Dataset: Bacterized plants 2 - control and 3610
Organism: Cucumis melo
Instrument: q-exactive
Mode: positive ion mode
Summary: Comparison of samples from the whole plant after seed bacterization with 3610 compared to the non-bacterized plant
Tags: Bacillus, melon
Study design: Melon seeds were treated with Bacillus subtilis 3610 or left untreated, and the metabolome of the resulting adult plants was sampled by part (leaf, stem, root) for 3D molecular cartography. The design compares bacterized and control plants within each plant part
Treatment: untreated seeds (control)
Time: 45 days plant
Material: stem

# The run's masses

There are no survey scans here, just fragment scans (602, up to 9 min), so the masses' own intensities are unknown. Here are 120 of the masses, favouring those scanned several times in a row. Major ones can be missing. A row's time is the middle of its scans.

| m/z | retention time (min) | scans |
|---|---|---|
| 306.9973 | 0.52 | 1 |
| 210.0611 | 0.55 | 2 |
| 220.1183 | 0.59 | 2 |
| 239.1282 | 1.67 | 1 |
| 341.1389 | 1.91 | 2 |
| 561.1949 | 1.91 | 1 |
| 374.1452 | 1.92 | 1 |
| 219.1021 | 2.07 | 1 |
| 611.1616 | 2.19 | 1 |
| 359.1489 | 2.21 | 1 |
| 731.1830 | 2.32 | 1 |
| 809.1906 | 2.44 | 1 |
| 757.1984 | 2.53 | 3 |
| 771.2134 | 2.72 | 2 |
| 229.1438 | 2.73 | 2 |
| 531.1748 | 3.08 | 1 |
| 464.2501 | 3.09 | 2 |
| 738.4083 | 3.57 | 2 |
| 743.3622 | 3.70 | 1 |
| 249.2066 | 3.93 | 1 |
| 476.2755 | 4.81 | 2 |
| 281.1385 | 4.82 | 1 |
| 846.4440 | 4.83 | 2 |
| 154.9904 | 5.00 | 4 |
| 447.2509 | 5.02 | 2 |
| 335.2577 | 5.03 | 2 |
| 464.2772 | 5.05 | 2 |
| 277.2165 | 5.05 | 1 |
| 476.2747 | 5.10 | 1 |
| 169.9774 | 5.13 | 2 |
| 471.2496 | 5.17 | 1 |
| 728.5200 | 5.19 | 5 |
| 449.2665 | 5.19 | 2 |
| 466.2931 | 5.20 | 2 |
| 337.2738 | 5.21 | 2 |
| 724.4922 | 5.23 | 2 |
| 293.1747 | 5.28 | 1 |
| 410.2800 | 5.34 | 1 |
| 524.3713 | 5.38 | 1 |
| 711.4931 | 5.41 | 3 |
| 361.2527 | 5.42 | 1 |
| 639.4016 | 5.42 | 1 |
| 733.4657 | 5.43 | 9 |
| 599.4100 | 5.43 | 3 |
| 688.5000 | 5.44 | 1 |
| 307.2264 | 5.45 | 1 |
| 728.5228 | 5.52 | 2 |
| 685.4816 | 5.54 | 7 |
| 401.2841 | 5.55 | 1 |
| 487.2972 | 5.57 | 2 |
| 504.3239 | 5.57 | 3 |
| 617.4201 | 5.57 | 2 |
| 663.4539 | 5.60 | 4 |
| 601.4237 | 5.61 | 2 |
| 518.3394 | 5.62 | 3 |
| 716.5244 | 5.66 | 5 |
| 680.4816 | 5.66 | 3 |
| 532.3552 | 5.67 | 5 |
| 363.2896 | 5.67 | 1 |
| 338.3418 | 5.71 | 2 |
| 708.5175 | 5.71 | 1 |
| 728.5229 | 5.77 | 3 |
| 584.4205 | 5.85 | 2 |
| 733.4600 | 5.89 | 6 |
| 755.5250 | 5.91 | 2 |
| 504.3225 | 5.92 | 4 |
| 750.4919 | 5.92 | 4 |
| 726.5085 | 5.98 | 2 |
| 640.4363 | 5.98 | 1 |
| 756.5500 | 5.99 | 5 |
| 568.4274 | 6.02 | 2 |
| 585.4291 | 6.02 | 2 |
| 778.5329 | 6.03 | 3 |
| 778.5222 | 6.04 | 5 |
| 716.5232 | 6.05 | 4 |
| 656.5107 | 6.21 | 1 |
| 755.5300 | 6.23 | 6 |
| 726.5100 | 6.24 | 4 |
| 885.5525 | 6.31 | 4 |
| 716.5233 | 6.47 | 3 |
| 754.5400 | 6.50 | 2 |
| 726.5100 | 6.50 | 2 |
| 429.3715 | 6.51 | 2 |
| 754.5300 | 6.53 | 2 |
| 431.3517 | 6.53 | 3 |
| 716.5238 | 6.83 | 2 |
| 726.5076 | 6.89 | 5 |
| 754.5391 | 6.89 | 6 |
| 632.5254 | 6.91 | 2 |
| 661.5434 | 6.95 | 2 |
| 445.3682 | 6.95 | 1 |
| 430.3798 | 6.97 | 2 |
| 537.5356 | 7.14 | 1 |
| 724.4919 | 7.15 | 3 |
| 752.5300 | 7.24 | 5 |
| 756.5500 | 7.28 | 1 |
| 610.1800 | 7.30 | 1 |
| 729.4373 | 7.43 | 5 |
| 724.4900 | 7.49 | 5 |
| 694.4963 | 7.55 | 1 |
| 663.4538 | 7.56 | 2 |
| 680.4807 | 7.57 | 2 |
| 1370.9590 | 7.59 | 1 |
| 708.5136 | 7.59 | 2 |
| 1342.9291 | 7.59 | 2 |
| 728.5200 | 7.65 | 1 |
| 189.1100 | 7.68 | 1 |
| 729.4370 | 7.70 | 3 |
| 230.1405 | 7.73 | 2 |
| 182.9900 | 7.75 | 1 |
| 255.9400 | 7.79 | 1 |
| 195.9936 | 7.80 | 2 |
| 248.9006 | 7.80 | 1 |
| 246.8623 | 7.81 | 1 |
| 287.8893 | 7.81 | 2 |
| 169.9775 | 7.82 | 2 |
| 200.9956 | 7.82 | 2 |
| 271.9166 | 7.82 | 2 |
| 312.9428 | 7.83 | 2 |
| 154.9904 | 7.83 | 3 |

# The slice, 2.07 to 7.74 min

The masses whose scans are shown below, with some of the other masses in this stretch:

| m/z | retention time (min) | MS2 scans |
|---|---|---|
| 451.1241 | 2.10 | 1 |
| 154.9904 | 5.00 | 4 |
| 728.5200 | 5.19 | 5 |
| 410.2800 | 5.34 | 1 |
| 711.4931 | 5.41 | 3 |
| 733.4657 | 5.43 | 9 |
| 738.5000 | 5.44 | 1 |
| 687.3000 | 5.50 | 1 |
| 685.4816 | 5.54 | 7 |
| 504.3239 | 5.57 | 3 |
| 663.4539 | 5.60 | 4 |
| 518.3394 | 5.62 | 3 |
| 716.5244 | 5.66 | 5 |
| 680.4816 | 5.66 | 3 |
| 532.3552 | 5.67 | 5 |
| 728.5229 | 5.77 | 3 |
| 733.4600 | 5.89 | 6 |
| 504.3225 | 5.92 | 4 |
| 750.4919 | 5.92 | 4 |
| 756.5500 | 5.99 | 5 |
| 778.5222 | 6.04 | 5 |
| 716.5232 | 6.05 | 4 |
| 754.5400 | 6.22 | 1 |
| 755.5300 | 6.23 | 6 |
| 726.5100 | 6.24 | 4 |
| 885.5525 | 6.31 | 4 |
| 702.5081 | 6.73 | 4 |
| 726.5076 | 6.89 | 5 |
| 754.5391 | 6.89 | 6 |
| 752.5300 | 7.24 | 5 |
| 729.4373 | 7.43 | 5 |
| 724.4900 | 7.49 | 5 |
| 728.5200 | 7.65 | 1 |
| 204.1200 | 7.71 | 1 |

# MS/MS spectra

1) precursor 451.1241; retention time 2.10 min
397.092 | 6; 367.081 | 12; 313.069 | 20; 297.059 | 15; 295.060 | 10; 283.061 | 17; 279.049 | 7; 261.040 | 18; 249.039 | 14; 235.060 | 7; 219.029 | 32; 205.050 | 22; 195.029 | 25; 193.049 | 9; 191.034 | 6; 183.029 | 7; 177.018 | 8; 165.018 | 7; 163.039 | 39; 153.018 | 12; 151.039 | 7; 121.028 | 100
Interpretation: Tentatively 6C-glucosyl-2-hydroxynaringenin, O=C(CC(=O)c1c(O)cc(O)c(C2OC(CO)C(O)C(O)C2O)c1O)c1ccc(O)cc1 (C21H22O11, [M+H]+).
Annotated peaks:
- m/z 397.092 C21H17O8+ loss of 3 H2O
- m/z 367.081 C20H15O7+
- m/z 283.061 C16H11O5+ loss of C5H12O6
- m/z 279.049 C13H11O7+ loss of C8H12O4
- m/z 261.040 C13H9O6+ loss of C8H14O5
- m/z 249.039 C12H9O6+
- m/z 235.060 C12H11O5+
- m/z 219.029 C11H7O5+
- m/z 205.050 C11H9O4+
- m/z 195.029 C9H7O5+
- m/z 193.049 C10H9O4+
- m/z 191.034 C10H7O4+
- m/z 183.029 C8H7O5+
- m/z 177.018 C9H5O4+
- m/z 165.018 C8H5O4+
- m/z 163.039 C9H7O3+
- m/z 153.018 C7H5O4+
- m/z 151.039 C8H7O3+
- m/z 121.028 C7H5O2+
Candidates for C21H22O11 [M+H]+, with the chance of each:
- 0.56 6C-glucosyl-2-hydroxynaringenin, O=C(CC(=O)c1c(O)cc(O)c(C2OC(CO)C(O)C(O)C2O)c1O)c1ccc(O)cc1
- 0.05 O=C1CC(O)(c2ccc(O)cc2)Oc2c1c(O)cc(O)c2C1OC(CO)C(O)C(O)C1O
- 0.39 not listed

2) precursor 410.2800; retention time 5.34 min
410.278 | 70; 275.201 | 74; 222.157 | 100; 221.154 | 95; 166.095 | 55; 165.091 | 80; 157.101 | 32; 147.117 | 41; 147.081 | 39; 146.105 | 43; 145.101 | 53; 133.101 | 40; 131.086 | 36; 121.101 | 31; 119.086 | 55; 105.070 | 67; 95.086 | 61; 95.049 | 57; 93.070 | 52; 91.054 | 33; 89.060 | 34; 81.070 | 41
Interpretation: By mass alone: 157.101 C12H13+, 147.117 C11H15+, 145.101 C11H13+, 133.101 C10H13+, 131.086 C10H11+, 121.101 C9H13+, 119.086 C9H11+, 105.070 C8H9+, 95.086 C7H11+, 95.049 C6H7O+, 93.070 C7H9+, 91.054 C7H7+, 89.060 C4H9O2+, 81.070 C6H9+. Commonly read as 91.054 (benzyl or tropylium), 89.060 (polyethylene glycol unit), though other structures fit.

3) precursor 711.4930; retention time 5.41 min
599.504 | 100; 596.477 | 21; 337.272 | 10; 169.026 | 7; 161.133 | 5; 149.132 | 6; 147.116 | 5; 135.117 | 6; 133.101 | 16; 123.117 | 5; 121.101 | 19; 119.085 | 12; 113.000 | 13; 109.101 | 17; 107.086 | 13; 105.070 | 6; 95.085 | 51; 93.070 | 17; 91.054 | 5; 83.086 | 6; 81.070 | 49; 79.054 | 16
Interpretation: Tentatively CCCCCC=CCC=CCCCCCCCC(=O)OCC(COP(=O)(O)OC)OC(=O)CCCCCCCC=CCC=CCCCCC or a related isomer (C40H71O8P, [M+H]+).
Annotated peaks:
- m/z 599.504 C39H67O4+ loss of CH5O4P
- m/z 169.026 C4H10O5P+
- m/z 161.133 C12H17+
- m/z 149.132 C11H17+
- m/z 147.116 C11H15+
- m/z 135.117 C10H15+
- m/z 133.101 C10H13+
- m/z 123.117 C9H15+
- m/z 121.101 C9H13+
- m/z 119.085 C9H11+
- m/z 113.000 CH6O4P+
- m/z 109.101 C8H13+
- m/z 107.086 C8H11+
- m/z 105.070 C8H9+
- m/z 95.085 C7H11+
- m/z 93.070 C7H9+
- m/z 91.054 C7H7+
- m/z 83.086 C6H11+
- m/z 81.070 C6H9+
- m/z 79.054 C6H7+

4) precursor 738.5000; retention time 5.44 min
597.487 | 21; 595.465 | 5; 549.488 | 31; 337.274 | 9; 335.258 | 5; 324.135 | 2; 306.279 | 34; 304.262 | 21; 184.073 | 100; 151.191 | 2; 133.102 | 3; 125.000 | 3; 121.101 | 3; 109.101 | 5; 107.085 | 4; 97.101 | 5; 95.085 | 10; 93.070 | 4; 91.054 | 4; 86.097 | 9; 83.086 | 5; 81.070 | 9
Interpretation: By mass alone: 97.101 C7H13+, 95.085 C7H11+, 86.097 C5H12N+, 83.086 C6H11+, 81.070 C6H9+.

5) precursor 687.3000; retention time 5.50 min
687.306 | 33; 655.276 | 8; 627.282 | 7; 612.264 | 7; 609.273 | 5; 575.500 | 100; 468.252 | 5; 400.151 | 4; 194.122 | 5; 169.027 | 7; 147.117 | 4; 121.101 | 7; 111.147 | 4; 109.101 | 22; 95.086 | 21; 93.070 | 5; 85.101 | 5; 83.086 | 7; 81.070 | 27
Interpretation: By mass alone: 121.101 C9H13+, 109.101 C8H13+, 95.086 C7H11+, 93.070 C7H9+, 83.086 C6H11+, 81.070 C6H9+.

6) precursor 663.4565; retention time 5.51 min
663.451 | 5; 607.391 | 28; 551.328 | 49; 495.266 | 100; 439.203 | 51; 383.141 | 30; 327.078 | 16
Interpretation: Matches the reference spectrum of Tris(2,4-di-tert-butylphenyl)phosphate. Formula C42H63O4P, ion [M+H]+, structure CC(C)(C)c1ccc(OP(=O)(Oc2ccc(C(C)(C)C)cc2C(C)(C)C)Oc2ccc(C(C)(C)C)cc2C(C)(C)C)c(C(C)(C)C)c1.
Annotated peaks:
- m/z 663.451 C42H64O4P+ (precursor)
- m/z 607.391 C38H56O4P+ loss of C4H8
- m/z 551.328 C34H48O4P+ loss of C8H16
- m/z 495.266 C30H40O4P+ loss of C12H24
- m/z 439.203 C26H32O4P+
- m/z 383.141 C22H24O4P+

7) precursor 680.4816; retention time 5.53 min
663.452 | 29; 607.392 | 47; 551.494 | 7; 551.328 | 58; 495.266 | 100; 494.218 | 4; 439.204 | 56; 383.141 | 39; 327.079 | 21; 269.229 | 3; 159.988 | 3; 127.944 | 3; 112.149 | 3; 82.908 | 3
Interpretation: Appears at about the same time as scan 6, and together they fit one molecule, C42H63O4P, as [M+H]+ there and [M+NH4]+ here. [M+NH4]+ of C42H63O4P, probably Tris(2,4-di-tert-butylphenyl)phosphate, CC(C)(C)c1ccc(OP(=O)(Oc2ccc(C(C)(C)C)cc2C(C)(C)C)Oc2ccc(C(C)(C)C)cc2C(C)(C)C)c(C(C)(C)C)c1. Likely class: Organic phosphoric acids and derivatives.
Annotated peaks:
- m/z 663.452 C42H64O4P+ loss of NH3
- m/z 607.392 C38H56O4P+ loss of C4H11N
- m/z 551.328 C34H48O4P+ loss of C8H19N
- m/z 495.266 C30H40O4P+ loss of C12H27N
- m/z 439.204 C26H32O4P+
- m/z 383.141 C22H24O4P+
Candidates for C42H63O4P [M+NH4]+, with the chance of each:
- 0.83 Tris(2,4-di-tert-butylphenyl)phosphate, CC(C)(C)c1ccc(OP(=O)(Oc2ccc(C(C)(C)C)cc2C(C)(C)C)Oc2ccc(C(C)(C)C)cc2C(C)(C)C)c(C(C)(C)C)c1
- 0.17 not listed

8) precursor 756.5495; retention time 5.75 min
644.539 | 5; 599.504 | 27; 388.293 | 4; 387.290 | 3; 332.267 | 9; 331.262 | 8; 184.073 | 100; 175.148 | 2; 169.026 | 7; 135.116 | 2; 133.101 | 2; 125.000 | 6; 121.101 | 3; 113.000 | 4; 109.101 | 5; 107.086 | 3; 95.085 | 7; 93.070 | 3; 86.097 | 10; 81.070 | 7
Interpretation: Ion C42H79NO8P+, likely [M+H]+ of C42H78NO8P; structure open. Likely class: Glycerophospholipids.
Annotated peaks:
- m/z 644.539 C37H75NO5P+ loss of C5H4O3
- m/z 599.504 C39H67O4+
- m/z 331.262 C22H35O2+
- m/z 184.073 C5H15NO4P+
- m/z 169.026 C4H10O5P+
- m/z 125.000 C2H6O4P+
- m/z 113.000 CH6O4P+
- m/z 109.101 C8H13+
- m/z 95.085 C7H11+
- m/z 86.097 C5H12N+
- m/z 81.070 C6H9+

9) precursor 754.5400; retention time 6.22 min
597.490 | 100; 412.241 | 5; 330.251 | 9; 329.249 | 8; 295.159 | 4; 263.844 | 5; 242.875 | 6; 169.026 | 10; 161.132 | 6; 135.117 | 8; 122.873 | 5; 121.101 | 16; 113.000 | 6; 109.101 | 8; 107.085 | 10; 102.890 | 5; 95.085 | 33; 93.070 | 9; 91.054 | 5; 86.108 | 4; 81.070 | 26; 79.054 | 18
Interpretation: Likely the lipid PA 39:5 (C42H73O8P, [M+NH4]+).
Annotated peaks:
- m/z 597.490 C39H65O4+
- m/z 329.249 C22H33O2+
- m/z 169.026 C4H10O5P+
- m/z 161.132 C12H17+
- m/z 135.117 C10H15+
- m/z 121.101 C9H13+
- m/z 113.000 CH6O4P+
- m/z 109.101 C8H13+
- m/z 107.085 C8H11+
- m/z 95.085 C7H11+
- m/z 93.070 C7H9+
- m/z 91.054 C7H7+
- m/z 81.070 C6H9+
- m/z 79.054 C6H7+

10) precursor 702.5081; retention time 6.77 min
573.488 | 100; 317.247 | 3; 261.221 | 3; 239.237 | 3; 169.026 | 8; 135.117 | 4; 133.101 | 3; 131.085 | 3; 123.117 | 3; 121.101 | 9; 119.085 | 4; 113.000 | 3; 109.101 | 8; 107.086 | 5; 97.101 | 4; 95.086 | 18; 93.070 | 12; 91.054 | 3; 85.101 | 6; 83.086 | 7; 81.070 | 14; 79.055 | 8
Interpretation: Ion formula C38H73NO8P+; adduct and structure open. Likely class: Glycerophospholipids.
Annotated peaks:
- m/z 573.488 C37H65O4+
- m/z 169.026 C4H10O5P+
- m/z 121.101 C9H13+
- m/z 109.101 C8H13+
- m/z 107.086 C8H11+
- m/z 95.086 C7H11+
- m/z 93.070 C7H9+
- m/z 85.101 C6H13+
- m/z 83.086 C6H11+
- m/z 81.070 C6H9+
- m/z 79.055 C6H7+

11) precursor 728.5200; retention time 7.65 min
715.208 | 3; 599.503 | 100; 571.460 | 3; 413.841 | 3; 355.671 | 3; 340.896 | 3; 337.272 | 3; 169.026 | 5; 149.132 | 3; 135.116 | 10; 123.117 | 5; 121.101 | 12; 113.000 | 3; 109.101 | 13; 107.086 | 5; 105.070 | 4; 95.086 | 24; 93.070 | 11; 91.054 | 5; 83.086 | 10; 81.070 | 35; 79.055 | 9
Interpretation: [M+NH4]+ of C40H71O8P; probably CCCCCC=CCC=CCCCCCCCC(=O)OCC(COP(=O)(O)OC)OC(=O)CCCCCCCC=CCC=CCCCCC or a near isomer. Likely class: Glycerophospholipids.
Annotated peaks:
- m/z 599.503 C39H67O4+
- m/z 169.026 C4H10O5P+
- m/z 135.116 C10H15+
- m/z 123.117 C9H15+
- m/z 121.101 C9H13+
- m/z 109.101 C8H13+
- m/z 107.086 C8H11+
- m/z 95.086 C7H11+
- m/z 93.070 C7H9+
- m/z 91.054 C7H7+
- m/z 83.086 C6H11+
- m/z 81.070 C6H9+
- m/z 79.055 C6H7+

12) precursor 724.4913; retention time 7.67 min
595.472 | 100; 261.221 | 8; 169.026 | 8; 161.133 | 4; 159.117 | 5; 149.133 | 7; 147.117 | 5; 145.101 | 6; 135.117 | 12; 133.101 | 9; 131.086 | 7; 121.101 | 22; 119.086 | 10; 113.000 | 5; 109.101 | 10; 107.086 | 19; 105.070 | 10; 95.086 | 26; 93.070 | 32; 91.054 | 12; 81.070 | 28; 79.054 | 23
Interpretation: Tentative composition C40H71NO8P+.
Annotated peaks:
- m/z 261.221 C18H29O+
- m/z 169.026 C4H10O5P+
- m/z 161.133 C12H17+
- m/z 159.117 C12H15+
- m/z 149.133 C11H17+
- m/z 147.117 C11H15+
- m/z 145.101 C11H13+
- m/z 135.117 C10H15+
- m/z 133.101 C10H13+
- m/z 131.086 C10H11+
- m/z 121.101 C9H13+
- m/z 119.086 C9H11+
- m/z 113.000 CH6O4P+
- m/z 109.101 C8H13+
- m/z 107.086 C8H11+
- m/z 105.070 C8H9+
- m/z 95.086 C7H11+
- m/z 93.070 C7H9+
- m/z 91.054 C7H7+
- m/z 81.070 C6H9+
- m/z 79.054 C6H7+

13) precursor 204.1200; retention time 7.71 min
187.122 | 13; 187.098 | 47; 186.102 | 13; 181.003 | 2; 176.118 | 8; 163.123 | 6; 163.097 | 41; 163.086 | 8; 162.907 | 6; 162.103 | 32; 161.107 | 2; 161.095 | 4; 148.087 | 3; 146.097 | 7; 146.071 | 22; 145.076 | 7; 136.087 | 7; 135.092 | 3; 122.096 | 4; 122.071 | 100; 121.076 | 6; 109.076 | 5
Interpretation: By mass alone: 122.071 C6H8N3+.

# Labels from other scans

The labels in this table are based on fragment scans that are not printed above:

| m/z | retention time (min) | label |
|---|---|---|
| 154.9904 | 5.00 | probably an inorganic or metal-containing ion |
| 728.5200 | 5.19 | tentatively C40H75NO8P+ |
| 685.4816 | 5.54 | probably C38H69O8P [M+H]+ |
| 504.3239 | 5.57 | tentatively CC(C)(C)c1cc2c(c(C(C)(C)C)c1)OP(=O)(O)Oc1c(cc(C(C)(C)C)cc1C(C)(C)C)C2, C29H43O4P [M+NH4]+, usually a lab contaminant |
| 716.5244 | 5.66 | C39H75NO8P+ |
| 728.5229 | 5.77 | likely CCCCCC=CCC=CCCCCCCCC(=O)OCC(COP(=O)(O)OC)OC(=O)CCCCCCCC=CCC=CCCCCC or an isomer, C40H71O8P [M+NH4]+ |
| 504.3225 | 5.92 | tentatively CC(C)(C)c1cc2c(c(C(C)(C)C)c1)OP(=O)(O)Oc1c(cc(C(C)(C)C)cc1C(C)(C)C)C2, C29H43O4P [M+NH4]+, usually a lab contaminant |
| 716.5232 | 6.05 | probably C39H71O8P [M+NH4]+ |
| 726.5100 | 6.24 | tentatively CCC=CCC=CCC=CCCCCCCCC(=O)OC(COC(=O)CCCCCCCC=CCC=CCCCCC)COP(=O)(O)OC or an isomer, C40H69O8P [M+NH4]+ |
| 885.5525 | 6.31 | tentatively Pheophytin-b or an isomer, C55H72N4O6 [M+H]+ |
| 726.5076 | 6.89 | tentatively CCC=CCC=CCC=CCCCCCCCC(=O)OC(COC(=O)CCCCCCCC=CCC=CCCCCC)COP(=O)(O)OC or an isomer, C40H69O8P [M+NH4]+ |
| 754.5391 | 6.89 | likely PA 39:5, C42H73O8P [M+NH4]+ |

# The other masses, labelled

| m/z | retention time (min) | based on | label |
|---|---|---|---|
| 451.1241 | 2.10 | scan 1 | tentatively 6C-glucosyl-2-hydroxynaringenin, C21H22O11 [M+H]+ |
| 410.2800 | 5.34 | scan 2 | unknown |
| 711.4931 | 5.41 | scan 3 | tentatively CCCCCC=CCC=CCCCCCCCC(=O)OCC(COP(=O)(O)OC)OC(=O)CCCCCCCC=CCC=CCCCCC or an isomer, C40H71O8P [M+H]+ |
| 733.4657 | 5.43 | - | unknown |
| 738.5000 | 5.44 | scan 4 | unknown |
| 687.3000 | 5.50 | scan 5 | unknown |
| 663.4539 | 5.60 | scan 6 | putatively Tris(2,4-di-tert-butylphenyl)phosphate, C42H63O4P [M+H]+, usually a lab contaminant |
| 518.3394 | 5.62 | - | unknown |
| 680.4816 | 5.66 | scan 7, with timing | probably [M+NH4]+ of the molecule that gives 663.4539 (putatively Tris(2,4-di-tert-butylphenyl)phosphate), usually a lab contaminant |
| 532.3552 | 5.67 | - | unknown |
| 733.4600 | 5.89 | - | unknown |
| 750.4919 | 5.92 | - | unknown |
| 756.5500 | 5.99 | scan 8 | probably C42H78NO8P [M+H]+ |
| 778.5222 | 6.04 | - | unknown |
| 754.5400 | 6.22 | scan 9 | likely PA 39:5, C42H73O8P [M+NH4]+ |
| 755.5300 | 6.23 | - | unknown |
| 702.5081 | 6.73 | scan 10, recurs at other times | C38H73NO8P+ (perhaps background, or a peak's tail) |
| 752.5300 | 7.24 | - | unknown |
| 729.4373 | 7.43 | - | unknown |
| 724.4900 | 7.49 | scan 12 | tentatively C40H71NO8P+ |
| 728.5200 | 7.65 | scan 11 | likely CCCCCC=CCC=CCCCCCCCC(=O)OCC(COP(=O)(O)OC)OC(=O)CCCCCCCC=CCC=CCCCCC or an isomer, C40H71O8P [M+NH4]+ |
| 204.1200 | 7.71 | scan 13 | unknown |

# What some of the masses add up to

- At 5.60 min, 2 masses probably come from one molecule, putatively Tris(2,4-di-tert-butylphenyl)phosphate (C42H63O4P), usually a lab contaminant: 663.4539 [M+H]+ and 680.4816 [M+NH4]+.